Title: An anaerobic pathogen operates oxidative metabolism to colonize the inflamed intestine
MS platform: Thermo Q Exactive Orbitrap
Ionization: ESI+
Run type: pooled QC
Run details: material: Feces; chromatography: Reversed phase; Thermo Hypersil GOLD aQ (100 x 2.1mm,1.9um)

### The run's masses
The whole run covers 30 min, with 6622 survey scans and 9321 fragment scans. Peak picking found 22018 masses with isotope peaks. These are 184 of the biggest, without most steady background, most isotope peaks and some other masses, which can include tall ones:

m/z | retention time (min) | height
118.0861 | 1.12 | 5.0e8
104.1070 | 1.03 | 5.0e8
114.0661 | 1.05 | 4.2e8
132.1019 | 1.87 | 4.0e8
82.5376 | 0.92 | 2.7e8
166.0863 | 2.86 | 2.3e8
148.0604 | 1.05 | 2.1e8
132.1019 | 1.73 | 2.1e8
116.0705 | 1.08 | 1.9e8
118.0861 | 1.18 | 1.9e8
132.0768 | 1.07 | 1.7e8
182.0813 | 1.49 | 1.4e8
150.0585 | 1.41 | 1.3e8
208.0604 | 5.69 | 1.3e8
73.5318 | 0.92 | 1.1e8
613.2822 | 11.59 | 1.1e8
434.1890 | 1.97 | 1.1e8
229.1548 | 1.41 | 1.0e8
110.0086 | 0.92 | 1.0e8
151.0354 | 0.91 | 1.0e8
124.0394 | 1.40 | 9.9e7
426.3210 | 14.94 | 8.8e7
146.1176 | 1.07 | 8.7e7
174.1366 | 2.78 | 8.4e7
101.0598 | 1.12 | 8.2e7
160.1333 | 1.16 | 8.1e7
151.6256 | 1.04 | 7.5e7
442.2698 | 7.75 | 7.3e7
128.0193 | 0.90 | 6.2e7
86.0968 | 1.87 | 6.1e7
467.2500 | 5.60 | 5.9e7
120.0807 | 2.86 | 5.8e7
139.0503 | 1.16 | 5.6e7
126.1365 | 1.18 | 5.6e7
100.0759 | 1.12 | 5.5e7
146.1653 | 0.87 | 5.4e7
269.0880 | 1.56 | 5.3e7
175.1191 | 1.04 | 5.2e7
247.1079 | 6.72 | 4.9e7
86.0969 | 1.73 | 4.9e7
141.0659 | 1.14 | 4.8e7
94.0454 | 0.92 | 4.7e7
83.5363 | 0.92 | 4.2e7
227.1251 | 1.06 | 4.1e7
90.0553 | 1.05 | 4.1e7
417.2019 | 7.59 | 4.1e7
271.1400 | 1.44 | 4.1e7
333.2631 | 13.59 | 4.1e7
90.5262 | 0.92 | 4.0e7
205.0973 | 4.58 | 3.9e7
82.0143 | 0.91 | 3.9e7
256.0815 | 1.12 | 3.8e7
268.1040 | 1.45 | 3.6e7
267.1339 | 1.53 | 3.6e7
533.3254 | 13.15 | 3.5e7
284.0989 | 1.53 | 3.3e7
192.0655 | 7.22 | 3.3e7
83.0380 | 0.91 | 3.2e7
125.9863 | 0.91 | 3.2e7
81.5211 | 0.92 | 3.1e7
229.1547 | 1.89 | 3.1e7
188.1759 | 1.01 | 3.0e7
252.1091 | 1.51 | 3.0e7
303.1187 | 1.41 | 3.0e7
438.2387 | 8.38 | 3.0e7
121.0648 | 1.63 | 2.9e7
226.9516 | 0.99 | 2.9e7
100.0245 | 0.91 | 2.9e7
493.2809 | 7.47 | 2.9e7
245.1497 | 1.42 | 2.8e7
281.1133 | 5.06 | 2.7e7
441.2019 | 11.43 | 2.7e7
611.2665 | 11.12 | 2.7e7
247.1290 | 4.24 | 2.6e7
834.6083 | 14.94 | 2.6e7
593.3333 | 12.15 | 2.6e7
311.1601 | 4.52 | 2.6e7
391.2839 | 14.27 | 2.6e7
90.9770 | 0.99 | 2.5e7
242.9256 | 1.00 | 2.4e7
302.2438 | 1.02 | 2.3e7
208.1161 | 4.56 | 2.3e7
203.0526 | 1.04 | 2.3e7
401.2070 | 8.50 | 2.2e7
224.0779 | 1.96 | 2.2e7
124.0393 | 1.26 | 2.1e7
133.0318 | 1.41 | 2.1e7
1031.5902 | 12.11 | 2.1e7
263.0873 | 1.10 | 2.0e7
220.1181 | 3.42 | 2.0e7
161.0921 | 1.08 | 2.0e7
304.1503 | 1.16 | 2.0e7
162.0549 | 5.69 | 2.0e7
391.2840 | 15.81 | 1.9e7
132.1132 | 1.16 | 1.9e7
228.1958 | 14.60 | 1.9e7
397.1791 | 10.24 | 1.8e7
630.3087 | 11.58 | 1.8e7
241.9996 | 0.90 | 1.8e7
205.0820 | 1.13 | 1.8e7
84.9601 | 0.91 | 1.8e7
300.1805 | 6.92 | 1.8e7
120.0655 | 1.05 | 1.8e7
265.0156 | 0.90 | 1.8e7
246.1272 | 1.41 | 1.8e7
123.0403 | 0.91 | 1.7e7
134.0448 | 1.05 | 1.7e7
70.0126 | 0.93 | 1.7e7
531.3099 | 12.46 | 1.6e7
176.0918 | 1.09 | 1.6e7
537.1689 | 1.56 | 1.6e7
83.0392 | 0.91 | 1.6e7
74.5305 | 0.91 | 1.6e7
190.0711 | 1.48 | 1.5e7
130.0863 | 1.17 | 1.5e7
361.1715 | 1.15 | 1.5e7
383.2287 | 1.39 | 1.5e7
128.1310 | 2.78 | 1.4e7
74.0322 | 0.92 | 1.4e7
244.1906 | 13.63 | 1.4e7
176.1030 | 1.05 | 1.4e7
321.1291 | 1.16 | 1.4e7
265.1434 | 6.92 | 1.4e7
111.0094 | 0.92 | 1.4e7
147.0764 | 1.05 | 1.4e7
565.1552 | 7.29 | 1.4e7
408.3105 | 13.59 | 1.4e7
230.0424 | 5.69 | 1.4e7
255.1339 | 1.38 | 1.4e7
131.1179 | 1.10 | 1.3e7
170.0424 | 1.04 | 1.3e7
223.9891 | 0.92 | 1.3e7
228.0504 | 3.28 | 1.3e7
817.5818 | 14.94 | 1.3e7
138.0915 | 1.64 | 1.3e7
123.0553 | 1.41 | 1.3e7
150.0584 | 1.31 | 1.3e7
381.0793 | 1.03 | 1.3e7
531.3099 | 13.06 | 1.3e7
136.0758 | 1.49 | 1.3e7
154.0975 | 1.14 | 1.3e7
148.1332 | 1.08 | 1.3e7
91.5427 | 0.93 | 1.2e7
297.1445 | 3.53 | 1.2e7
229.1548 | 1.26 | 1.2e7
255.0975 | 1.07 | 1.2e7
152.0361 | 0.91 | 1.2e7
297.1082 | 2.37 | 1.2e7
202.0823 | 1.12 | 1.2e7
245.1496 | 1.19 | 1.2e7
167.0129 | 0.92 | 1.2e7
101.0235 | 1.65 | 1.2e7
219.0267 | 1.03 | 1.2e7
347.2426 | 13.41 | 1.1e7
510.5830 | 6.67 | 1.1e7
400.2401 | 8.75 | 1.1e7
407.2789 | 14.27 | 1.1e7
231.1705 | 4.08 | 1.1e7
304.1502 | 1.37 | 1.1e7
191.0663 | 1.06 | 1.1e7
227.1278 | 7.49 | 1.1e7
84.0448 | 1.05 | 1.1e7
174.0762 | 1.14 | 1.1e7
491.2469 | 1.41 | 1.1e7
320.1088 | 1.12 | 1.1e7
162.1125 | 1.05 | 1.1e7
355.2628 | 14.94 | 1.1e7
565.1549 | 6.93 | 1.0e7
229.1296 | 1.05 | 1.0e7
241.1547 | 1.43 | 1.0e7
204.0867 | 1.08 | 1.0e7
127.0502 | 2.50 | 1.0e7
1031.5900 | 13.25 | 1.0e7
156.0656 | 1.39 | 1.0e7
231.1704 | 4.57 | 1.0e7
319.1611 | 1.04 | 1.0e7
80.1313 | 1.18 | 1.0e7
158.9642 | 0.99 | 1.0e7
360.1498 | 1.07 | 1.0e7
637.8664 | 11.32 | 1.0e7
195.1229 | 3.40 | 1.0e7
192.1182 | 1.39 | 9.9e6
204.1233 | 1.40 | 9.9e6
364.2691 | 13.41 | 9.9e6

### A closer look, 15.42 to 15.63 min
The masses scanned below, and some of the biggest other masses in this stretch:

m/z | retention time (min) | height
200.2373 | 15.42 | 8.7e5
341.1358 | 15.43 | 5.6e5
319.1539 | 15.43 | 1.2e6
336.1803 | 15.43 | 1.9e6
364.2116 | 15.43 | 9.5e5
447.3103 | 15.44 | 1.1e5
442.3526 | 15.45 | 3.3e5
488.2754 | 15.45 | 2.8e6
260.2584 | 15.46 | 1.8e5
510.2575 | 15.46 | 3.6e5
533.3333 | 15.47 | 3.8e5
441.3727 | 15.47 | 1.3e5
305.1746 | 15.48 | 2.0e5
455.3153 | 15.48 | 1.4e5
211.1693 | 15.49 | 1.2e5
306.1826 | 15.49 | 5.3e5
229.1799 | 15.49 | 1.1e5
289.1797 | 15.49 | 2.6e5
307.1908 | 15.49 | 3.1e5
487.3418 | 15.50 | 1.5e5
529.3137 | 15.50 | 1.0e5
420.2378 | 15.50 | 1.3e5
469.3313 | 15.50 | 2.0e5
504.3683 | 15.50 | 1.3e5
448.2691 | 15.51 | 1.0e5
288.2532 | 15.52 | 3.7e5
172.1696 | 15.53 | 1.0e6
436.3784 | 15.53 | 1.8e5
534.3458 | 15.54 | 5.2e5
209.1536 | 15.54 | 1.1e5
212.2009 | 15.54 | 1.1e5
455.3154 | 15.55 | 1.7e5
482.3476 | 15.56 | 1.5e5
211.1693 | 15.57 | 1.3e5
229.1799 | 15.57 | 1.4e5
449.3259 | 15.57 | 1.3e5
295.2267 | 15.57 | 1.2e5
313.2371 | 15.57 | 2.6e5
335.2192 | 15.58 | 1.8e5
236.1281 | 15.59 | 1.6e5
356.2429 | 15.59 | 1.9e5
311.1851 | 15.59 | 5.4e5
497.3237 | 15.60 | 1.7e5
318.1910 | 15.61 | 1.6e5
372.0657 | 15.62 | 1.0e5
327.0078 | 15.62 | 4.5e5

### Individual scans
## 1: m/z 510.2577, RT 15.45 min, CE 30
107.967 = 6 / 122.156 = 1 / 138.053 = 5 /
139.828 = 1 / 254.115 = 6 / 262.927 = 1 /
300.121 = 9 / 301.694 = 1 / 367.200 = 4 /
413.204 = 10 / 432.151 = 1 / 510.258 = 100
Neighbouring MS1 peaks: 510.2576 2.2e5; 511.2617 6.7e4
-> Likely formula C26H37N3O6 ([M+Na]+, ion C26H37N3NaO6+).
Peak assignments: 138.053 C5H9NNaO2+; 254.115 C14H17NNaO2+; 300.121 C15H19NNaO4+; 367.200 C20H28N2NaO3+ (loss of C6H9NO3); 413.204 C21H30N2NaO5+ (loss of C5H7NO); 510.258 C26H37N3NaO6+ precursor

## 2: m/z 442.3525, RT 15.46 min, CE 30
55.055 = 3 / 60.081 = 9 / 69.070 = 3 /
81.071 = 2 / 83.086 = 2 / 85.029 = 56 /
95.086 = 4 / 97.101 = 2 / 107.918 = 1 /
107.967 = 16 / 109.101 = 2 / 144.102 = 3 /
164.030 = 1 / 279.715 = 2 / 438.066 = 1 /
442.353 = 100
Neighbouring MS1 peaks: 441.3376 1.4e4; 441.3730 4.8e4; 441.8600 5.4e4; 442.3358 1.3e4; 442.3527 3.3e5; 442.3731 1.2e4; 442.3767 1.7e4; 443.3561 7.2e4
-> CAR 18:1;O, C25H47NO5, [M+H]+; acylcarnitine by its class-specific fragments.
Peak assignments: 55.055 C4H7+; 60.081 C3H10N+; 69.070 C5H9+; 85.029 C4H5O2+; 95.086 C7H11+; 144.102 C7H14NO2+; 442.353 C25H48NO5+ precursor

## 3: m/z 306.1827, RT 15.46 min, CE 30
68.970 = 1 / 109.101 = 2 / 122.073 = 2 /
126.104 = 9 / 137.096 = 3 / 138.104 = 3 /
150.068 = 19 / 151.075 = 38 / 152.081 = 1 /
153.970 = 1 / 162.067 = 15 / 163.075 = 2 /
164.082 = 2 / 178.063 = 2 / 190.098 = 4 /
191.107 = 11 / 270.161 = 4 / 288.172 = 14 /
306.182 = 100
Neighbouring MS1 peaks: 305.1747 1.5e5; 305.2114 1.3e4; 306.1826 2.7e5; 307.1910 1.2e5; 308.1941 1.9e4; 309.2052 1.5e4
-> Losses from the precursor: H2O to 288.172, 2 H2O to 270.161. Fragments with one fitting formula: 151.075 C9H11O2+, 137.096 C9H13O+, 109.101 C8H13+. Tentative formulas, best first: C14H29NO4P+ 0.19.

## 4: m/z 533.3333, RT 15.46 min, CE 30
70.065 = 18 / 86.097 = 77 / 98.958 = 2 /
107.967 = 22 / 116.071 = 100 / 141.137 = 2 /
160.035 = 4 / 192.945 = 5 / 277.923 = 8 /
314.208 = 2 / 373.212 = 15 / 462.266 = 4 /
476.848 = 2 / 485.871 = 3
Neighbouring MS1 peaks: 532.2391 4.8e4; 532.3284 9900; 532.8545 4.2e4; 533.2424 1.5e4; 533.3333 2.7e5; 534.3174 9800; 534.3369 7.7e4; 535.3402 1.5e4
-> Fragments with one fitting formula: 116.071 C5H10NO2+, 86.097 C5H12N+, 70.065 C4H8N+. Tentative formulas, best first: C28H45N4O6+ 0.15.

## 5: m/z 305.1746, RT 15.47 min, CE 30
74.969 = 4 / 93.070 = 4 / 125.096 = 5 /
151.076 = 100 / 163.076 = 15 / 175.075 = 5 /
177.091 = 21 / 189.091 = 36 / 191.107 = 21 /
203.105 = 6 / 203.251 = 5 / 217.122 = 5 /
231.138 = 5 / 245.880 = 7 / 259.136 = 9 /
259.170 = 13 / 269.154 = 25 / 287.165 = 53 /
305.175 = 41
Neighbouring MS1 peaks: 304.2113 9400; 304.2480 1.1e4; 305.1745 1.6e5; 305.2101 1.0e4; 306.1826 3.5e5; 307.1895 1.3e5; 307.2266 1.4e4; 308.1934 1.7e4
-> The ion is C18H25O4+.
Peak assignments: 93.070 C7H9+; 125.096 C8H13O+ (loss of C10H12O3); 151.076 C9H11O2+ (loss of C9H14O2); 163.076 C10H11O2+ (loss of C8H14O2); 175.075 C11H11O2+ (loss of C7H14O2); 177.091 C11H13O2+ (loss of C7H12O2); 189.091 C12H13O2+ (loss of C6H12O2); 191.107 C12H15O2+ (loss of C6H10O2); 217.122 C14H17O2+ (loss of C4H8O2); 231.138 C15H19O2+ (loss of C3H6O2); 259.170 C17H23O2+ (loss of CH2O2); 269.154 C18H21O2+ (loss of 2 H2O); 287.165 C18H23O3+ (loss of H2O); 305.175 C18H25O4+ precursor

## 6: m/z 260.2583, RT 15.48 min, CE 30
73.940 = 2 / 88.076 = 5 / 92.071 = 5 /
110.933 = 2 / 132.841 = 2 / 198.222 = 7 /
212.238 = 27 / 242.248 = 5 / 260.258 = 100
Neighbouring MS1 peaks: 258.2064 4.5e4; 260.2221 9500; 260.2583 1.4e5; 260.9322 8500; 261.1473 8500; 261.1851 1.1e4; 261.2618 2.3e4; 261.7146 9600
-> The ion is C15H34NO2+.
Possible structures (probability): N-(2-hydroxyethyl)-N-methyldodecan-1-amine oxide, CCCCCCCCCCCC[N+](C)([O-])CCO as [M+H]+: 25%; dodecyl-bis(hydroxymethyl)-methylazanium, CCCCCCCCCCCC[N+](C)(CO)CO as [M]+: 17%; other: 58%
Peak assignments: 88.076 C4H10NO+ (loss of C11H24O); 92.071 C3H10NO2+ (loss of C12H24); 198.222 C13H28N+ (loss of C2H6O2); 212.238 C14H30N+ (loss of CH4O2); 242.248 C15H32NO+ (loss of H2O); 260.258 C15H34NO2+ precursor

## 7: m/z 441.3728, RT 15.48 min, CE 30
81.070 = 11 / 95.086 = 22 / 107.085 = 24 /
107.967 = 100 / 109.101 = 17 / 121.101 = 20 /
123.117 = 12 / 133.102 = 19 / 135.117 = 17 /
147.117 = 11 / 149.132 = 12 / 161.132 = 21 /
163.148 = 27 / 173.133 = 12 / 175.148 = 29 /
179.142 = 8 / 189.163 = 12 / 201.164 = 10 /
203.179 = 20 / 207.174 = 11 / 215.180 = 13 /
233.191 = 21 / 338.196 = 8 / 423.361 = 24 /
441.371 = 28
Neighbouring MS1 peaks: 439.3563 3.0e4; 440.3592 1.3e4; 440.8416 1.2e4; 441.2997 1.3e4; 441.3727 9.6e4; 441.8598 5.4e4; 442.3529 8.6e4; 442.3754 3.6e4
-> The ion is C30H49O2+.
Possible structures for C30H48O2 [M+H]+ (probability): Soyaspongenol C, CC1(C)C=CC2(C)CCC3(C)C(=CCC4C5(C)CCC(O)C(C)(CO)C5CCC43C)C2C1: 16%; allobetulone, CC1(C)CCC23CCC4(C)C(CCC5C6(C)CCC(=O)C(C)(C)C6CCC54C)C2C1OC3: 11%; Squasapogenol, CC1(C)CC2=C3C=CC4C5(C)CCC(O)C(C)(C)C5CCC4(C)C3(C)CCC2(C)C(O)C1: 4%; CC1(CO)CCC2(C)CCC3(C)C(=C2C1)C=CC1C2(C)CCC(O)C(C)(C)C2CCC13C: 3%; other: 66%
Peak assignments: 81.070 C6H9+; 95.086 C7H11+; 107.085 C8H11+; 109.101 C8H13+; 121.101 C9H13+; 123.117 C9H15+; 133.102 C10H13+; 135.117 C10H15+; 147.117 C11H15+; 149.132 C11H17+; 161.132 C12H17+; 163.148 C12H19+; 173.133 C13H17+; 175.148 C13H19+; 189.163 C14H21+; 201.164 C15H21+; 203.179 C15H23+; 207.174 C14H23O+; 215.180 C16H23+; 233.191 C16H25O+; 441.371 C30H49O2+ precursor

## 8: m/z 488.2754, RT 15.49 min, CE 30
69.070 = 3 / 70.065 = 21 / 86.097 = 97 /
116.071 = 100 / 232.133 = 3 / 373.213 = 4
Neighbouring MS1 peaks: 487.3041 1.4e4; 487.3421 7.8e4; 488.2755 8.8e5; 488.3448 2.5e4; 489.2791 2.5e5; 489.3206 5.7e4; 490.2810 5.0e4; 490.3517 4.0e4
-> Elutes with scan 1, and together they fit one molecule, C26H37N3O6, as [M+Na]+ there and [M+H]+ here. So this ion is probably C26H38N3O6+.
Possible structures for C26H37N3O6 [M+H]+ (probability): CCC(C)C(NC(=O)C(=O)Cc1ccccc1)C(=O)NC(C(=O)N1CCCC1C(=O)O)C(C)CC (in silico): 9%; CCC(C)C(NC(=O)C(CC(C)C)NC(=O)C(=O)Cc1ccccc1)C(=O)N1CCCC1C(=O)O (in silico): 3%; other: 88%
Peak assignments: 70.065 C4H8N+; 86.097 C5H12N+; 116.071 C5H10NO2+

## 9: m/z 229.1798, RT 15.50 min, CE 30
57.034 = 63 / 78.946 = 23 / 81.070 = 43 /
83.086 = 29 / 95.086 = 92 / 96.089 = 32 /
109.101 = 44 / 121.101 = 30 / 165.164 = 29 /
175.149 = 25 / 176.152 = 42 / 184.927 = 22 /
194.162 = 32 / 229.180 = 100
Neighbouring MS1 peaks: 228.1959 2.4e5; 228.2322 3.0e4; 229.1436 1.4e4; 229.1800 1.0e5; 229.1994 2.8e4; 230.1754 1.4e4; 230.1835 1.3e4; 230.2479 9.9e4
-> The ion is C13H25O3+.
Peak assignments: 57.034 C3H5O+ (loss of C10H20O2); 81.070 C6H9+ (loss of C7H16O3); 83.086 C6H11+ (loss of C7H14O3); 95.086 C7H11+ (loss of C6H14O3); 109.101 C8H13+ (loss of C5H12O3); 121.101 C9H13+; 165.164 C12H21+ (loss of CH2O2 + H2O); 175.149 C13H19+ (loss of 3 H2O); 229.180 C13H25O3+ precursor

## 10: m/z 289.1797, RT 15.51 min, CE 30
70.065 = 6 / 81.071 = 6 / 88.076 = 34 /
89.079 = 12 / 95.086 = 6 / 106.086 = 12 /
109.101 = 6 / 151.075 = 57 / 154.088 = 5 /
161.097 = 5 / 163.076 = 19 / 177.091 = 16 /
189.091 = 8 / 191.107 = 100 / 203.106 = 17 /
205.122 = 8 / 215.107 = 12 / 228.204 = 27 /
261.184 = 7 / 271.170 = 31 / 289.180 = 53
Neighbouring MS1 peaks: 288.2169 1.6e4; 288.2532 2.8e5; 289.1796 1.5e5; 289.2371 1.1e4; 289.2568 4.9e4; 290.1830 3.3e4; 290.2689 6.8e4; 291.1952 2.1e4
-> Likely formula C18H24O3 ([M+H]+, ion C18H25O3+).
Peak assignments: 81.071 C6H9+; 95.086 C7H11+ (loss of C11H14O3); 109.101 C8H13+ (loss of C10H12O3); 151.075 C9H11O2+ (loss of C9H14O); 163.076 C10H11O2+ (loss of C8H14O); 177.091 C11H13O2+ (loss of C7H12O); 189.091 C12H13O2+ (loss of C6H12O); 191.107 C12H15O2+ (loss of C6H10O); 203.106 C13H15O2+ (loss of C5H10O); 205.122 C13H17O2+ (loss of C5H8O); 215.107 C14H15O2+ (loss of C4H10O); 271.170 C18H23O2+ (loss of H2O); 289.180 C18H25O3+ precursor

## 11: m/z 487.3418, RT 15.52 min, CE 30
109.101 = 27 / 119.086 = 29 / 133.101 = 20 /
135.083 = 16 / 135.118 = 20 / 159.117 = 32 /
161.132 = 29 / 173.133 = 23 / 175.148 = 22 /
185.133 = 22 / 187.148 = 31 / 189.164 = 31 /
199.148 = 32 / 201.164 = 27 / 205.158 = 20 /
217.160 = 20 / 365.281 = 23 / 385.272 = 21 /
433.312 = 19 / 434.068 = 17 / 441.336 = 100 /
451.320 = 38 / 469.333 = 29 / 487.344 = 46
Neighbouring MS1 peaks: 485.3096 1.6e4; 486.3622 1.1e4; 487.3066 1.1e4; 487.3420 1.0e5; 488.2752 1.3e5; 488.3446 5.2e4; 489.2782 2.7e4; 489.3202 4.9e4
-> Likely formula C30H46O5 ([M+H]+, ion C30H47O5+).
Possible structures (probability): Arjungenin, CC1(C)CCC2(C(=O)O)CCC3(C)C(=CCC4C5(C)CC(O)C(O)C(C)(CO)C5CCC43C)C2C1O as [M+H-H2O]+: 7%; CC1(CO)CCC2(C(=O)O)CCC3(C)C(=CCC4C5(C)CCC(O)C(C)(C=O)C5CCC43C)C2C1 as [M+H]+: 4%; other: 89%
Peak assignments: 109.101 C8H13+; 119.086 C9H11+; 133.101 C10H13+; 135.118 C10H15+; 159.117 C12H15+; 161.132 C12H17+; 173.133 C13H17+; 175.148 C13H19+; 185.133 C14H17+; 187.148 C14H19+; 189.164 C14H21+; 199.148 C15H19+; 201.164 C15H21+; 205.158 C14H21O+; 217.160 C15H21O+; 433.312 C30H41O2+ (loss of 3 H2O); 441.336 C29H45O3+ (loss of CH2O2); 451.320 C30H43O3+ (loss of 2 H2O); 469.333 C30H45O4+ (loss of H2O); 487.344 C30H47O5+ precursor

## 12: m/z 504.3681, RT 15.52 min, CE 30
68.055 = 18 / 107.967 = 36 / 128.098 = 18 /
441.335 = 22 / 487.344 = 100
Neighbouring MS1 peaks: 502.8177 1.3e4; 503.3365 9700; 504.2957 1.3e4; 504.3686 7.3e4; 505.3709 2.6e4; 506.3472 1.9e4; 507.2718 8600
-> Appears at about the same time as scan 11, and together they fit one molecule, C30H46O5, as [M+H]+ there and [M+NH4]+ here. That would make the ion C30H50NO5+.
Possible structures for C30H46O5 [M+NH4]+ (probability): C=C(C)C1CCC2(C(=O)O)CCC3(C(=O)O)C(CCC4C5(C)CCC(O)C(C)(C)C5CCC43C)C12: 14%; Quinovic acid, CC1CCC2(C(=O)O)CCC3(C(=O)O)C(=CCC4C5(C)CCC(O)C(C)(C)C5CCC43C)C2C1C: 9%; other: 77%
Peak assignments: 441.335 C29H45O3+ (loss of CH5NO2); 487.344 C30H47O5+ (loss of NH3)

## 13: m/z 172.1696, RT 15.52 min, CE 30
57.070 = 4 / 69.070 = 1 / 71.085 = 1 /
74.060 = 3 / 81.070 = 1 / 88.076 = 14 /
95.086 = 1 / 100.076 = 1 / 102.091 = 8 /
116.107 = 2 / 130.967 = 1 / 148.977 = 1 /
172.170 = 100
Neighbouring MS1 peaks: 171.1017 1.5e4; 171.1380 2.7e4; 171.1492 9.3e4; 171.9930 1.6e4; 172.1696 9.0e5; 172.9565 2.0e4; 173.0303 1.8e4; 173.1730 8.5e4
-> Likely Decanamide, CCCCCCCCCC(N)=O (C10H21NO, [M+H]+).
Possible structures for C10H21NO [M+H]+ (probability): Decanamide, CCCCCCCCCC(N)=O: 74%; other: 26%
Peak assignments: 57.070 C4H9+ (piece *CCCC); 69.070 C5H9+ (loss of C5H13NO); 71.085 C5H11+ (piece *CCCCC); 74.060 C3H8NO+ (loss of C7H14); 81.070 C6H9+; 88.076 C4H10NO+ (piece *CCCC(N)=O); 100.076 C5H10NO+ (piece *CCCCC(N)=O); 102.091 C5H12NO+ (piece *CCCCC(N)=O); 116.107 C6H14NO+ (piece *CCCCCC(N)=O); 172.170 C10H22NO+ precursor

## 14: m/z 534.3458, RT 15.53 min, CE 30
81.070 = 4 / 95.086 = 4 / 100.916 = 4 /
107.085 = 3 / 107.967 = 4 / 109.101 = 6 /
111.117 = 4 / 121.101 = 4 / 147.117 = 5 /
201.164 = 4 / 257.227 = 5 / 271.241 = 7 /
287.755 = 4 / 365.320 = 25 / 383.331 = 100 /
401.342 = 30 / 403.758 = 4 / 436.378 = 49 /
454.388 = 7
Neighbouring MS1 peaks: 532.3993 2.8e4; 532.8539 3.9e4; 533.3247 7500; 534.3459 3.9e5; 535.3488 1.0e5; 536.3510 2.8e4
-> The ion is C27H52NO7S+.

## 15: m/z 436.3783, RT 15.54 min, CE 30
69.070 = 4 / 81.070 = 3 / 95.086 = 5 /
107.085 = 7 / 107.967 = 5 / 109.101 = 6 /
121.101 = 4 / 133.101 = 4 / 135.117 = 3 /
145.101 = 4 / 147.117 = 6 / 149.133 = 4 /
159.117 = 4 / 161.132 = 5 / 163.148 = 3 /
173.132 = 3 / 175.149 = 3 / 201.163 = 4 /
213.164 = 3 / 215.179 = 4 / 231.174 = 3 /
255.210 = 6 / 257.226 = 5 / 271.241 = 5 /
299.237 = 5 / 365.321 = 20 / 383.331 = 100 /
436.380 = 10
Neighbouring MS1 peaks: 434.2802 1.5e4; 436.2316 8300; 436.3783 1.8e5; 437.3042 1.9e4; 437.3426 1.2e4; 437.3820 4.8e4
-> Appears at about the same time as scan 14, which has this ion among its fragments, so it may be a piece broken off in the ion source. From this scan alone: The ion is C27H50NO3+.
Peak assignments: 95.086 C7H11+; 107.085 C8H11+; 109.101 C8H13+; 121.101 C9H13+; 145.101 C11H13+; 147.117 C11H15+; 149.133 C11H17+; 161.132 C12H17+; 215.179 C16H23+; 365.321 C27H41+; 383.331 C27H43O+ (loss of 2 H2O + NH3); 436.380 C27H50NO3+ precursor

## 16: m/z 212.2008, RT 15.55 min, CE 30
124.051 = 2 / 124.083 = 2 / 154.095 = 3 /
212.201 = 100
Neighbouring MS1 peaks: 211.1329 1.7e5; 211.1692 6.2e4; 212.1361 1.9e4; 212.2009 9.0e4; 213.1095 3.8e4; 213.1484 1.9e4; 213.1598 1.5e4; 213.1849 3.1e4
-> Best ion formula, uncertain: C13H26NO+.

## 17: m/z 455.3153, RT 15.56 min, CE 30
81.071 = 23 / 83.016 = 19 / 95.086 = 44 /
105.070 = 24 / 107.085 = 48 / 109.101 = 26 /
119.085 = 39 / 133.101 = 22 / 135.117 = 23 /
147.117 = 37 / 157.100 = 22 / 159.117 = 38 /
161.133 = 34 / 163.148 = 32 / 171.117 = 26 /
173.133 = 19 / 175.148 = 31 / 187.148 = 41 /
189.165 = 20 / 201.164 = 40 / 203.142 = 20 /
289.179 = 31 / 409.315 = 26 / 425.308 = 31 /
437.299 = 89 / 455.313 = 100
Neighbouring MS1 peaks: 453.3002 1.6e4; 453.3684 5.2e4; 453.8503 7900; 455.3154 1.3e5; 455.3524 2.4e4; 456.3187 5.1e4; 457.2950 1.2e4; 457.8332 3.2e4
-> Fragments with one fitting formula: 171.117 C13H15+, 163.148 C12H19+, 161.133 C12H17+, 159.117 C12H15+, 147.117 C11H15+, 135.117 C10H15+, 119.085 C9H11+, 109.101 C8H13+, 107.085 C8H11+, 105.070 C8H9+, 95.086 C7H11+.

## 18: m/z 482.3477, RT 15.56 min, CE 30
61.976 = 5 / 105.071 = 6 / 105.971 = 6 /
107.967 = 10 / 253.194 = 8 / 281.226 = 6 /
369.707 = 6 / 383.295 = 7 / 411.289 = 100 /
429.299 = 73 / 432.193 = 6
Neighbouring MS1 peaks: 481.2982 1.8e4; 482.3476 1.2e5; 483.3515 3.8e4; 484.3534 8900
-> Likely formula C27H44O6 ([M+NH4]+, ion C27H48NO6+).
Peak assignments: 105.071 C8H9+; 253.194 C19H25+; 383.295 C26H39O2+; 411.289 C27H39O3+; 429.299 C27H41O4+ (loss of 2 H2O + NH3)

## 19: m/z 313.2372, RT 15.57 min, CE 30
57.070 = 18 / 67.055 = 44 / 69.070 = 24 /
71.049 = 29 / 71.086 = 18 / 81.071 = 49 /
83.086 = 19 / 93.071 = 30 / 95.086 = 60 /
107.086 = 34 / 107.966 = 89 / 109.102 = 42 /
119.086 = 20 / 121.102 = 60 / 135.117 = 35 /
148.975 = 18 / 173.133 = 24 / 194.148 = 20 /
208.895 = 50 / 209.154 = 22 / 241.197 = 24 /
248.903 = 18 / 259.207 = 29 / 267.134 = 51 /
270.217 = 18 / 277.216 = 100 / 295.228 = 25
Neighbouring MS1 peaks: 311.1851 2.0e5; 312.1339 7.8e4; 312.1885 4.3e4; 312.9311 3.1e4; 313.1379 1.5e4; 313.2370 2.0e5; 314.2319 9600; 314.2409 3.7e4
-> The ion is C18H33O4+.
Peak assignments: 57.070 C4H9+; 67.055 C5H7+; 69.070 C5H9+; 71.049 C4H7O+; 71.086 C5H11+; 81.071 C6H9+; 83.086 C6H11+; 93.071 C7H9+; 95.086 C7H11+; 107.086 C8H11+; 109.102 C8H13+; 119.086 C9H11+; 121.102 C9H13+ (loss of C9H20O4); 135.117 C10H15+ (loss of C8H18O4); 209.154 C13H21O2+ (loss of C5H12O2); 277.216 C18H29O2+ (loss of 2 H2O); 295.228 C18H31O3+ (loss of H2O)

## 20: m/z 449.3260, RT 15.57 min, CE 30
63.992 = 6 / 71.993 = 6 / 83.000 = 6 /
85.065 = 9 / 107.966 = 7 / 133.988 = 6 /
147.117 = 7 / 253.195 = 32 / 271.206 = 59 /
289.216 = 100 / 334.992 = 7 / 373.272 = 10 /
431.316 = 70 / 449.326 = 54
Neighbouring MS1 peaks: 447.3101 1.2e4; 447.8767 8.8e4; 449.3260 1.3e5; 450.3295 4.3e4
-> Likely formula C27H44O5 ([M+H]+, ion C27H45O5+). Likely class: Steroids and steroid derivatives.
Peak assignments: 85.065 C5H9O+; 147.117 C11H15+; 271.206 C19H27O+ (loss of C8H18O4); 289.216 C19H29O2+ (loss of C8H16O3); 431.316 C27H43O4+ (loss of H2O); 449.326 C27H45O5+ precursor

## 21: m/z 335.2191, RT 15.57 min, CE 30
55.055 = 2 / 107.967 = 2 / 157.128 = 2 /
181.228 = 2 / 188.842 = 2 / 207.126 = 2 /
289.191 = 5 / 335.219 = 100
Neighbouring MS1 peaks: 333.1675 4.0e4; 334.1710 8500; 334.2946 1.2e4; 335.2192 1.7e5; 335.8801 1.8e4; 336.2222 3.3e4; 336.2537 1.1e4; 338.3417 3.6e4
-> Elutes with scan 19, and together they fit one molecule, C18H32O4, as [M+H]+ there and [M+Na]+ here. The ion is then C18H32NaO4+.

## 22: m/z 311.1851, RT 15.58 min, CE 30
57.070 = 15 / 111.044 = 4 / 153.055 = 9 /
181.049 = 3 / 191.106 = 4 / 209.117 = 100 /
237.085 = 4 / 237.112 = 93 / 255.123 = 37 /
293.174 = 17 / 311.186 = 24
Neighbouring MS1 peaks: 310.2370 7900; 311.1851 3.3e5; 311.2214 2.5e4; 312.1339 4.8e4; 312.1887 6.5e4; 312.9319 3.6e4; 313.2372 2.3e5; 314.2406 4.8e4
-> Best ion formula, uncertain: C17H27O5+.
Peak assignments: 57.070 C4H9+; 153.055 C8H9O3+ (loss of C9H18O2); 191.106 C12H15O2+ (loss of C5H12O3); 209.117 C12H17O3+ (loss of C5H10O2); 237.112 C13H17O4+ (loss of C4H10O); 255.123 C13H19O5+ (loss of C4H8); 293.174 C17H25O4+ (loss of H2O); 311.186 C17H27O5+ precursor

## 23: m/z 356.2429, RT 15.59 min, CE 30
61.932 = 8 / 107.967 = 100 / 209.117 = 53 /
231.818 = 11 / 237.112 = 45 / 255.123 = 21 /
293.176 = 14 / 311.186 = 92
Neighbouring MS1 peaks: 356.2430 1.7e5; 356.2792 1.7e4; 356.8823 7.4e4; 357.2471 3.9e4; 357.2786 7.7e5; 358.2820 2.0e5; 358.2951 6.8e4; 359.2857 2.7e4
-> Likely formula C19H30O5 ([M+NH4]+, ion C19H34NO5+).
Peak assignments: 209.117 C12H17O3+ (loss of C7H17NO2); 255.123 C13H19O5+ (loss of C6H15N); 293.176 C17H25O4+; 311.186 C17H27O5+ (loss of C2H7N)

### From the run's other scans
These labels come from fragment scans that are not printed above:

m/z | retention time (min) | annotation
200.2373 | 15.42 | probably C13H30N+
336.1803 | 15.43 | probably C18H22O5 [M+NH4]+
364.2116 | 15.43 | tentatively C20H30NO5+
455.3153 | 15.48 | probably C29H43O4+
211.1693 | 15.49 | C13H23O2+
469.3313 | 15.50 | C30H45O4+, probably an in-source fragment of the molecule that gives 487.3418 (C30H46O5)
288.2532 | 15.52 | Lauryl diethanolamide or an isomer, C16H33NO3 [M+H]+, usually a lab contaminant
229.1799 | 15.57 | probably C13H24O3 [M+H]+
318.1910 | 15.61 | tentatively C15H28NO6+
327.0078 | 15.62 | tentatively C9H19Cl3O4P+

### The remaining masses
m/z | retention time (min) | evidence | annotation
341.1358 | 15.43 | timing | probably [M+Na]+ of the molecule that gives 336.1803 (C18H22O5)
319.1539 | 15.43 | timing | probably [M+H]+ of the molecule that gives 336.1803 (C18H22O5)
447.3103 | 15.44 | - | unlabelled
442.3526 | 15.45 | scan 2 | CAR 18:1;O, C25H47NO5 [M+H]+
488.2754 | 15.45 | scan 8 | probably C26H37N3O6 [M+H]+
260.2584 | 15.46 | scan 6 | C15H34NO2+
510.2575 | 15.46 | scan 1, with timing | probably [M+Na]+ of the molecule that gives 488.2754 (C26H37N3O6)
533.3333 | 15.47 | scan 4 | unlabelled
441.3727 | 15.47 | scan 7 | C30H49O2+
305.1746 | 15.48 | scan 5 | C18H25O4+
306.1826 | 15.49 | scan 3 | unlabelled
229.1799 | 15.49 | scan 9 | C13H25O3+
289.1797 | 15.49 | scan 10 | probably C18H24O3 [M+H]+
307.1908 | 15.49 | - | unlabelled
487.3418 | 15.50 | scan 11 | probably C30H46O5 [M+H]+
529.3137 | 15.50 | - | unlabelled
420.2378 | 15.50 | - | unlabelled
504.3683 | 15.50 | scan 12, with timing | probably [M+NH4]+ of the molecule that gives 487.3418 (C30H46O5)
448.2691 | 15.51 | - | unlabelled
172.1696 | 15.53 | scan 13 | likely Decanamide, C10H21NO [M+H]+
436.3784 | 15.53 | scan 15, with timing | C27H50NO3+, probably an in-source fragment of the molecule that gives 534.3458 (C27H52NO7S+)
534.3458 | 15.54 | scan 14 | probably C27H52NO7S+
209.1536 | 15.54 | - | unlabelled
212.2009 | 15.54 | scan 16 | tentatively C13H26NO+
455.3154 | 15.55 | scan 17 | unlabelled
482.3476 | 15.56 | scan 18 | probably C27H44O6 [M+NH4]+
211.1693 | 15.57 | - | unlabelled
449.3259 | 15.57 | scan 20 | probably C27H44O5 [M+H]+
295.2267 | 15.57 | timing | probably [M+H-H2O]+ of the molecule that gives 313.2371 (C18H32O4)
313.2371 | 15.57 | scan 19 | C18H33O4+, which with 335.2192 and 295.2267 fits [M+H]+ of C18H32O4
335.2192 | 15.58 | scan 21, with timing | probably [M+Na]+ of the molecule that gives 313.2371 (C18H32O4)
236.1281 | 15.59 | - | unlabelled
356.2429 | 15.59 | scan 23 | probably C19H30O5 [M+NH4]+
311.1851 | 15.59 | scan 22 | tentatively C17H27O5+
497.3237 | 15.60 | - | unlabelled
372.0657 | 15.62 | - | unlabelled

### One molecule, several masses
- At 15.43 min, 3 masses probably come from one molecule, C18H22O5: 336.1803 [M+NH4]+, 319.1539 [M+H]+ and 341.1358 [M+Na]+.
- At 15.45 min, 2 masses probably come from one molecule, C26H37N3O6: 488.2754 [M+H]+ and 510.2575 [M+Na]+.
- At 15.50 min, 3 masses probably come from one molecule, C30H46O5: 487.3418 [M+H]+, 504.3683 [M+NH4]+ and 469.3313 fragment.
- At 15.57 min, 3 masses probably come from one molecule, C18H32O4: 313.2371 [M+H]+, 335.2192 [M+Na]+ and 295.2267 [M+H-H2O]+.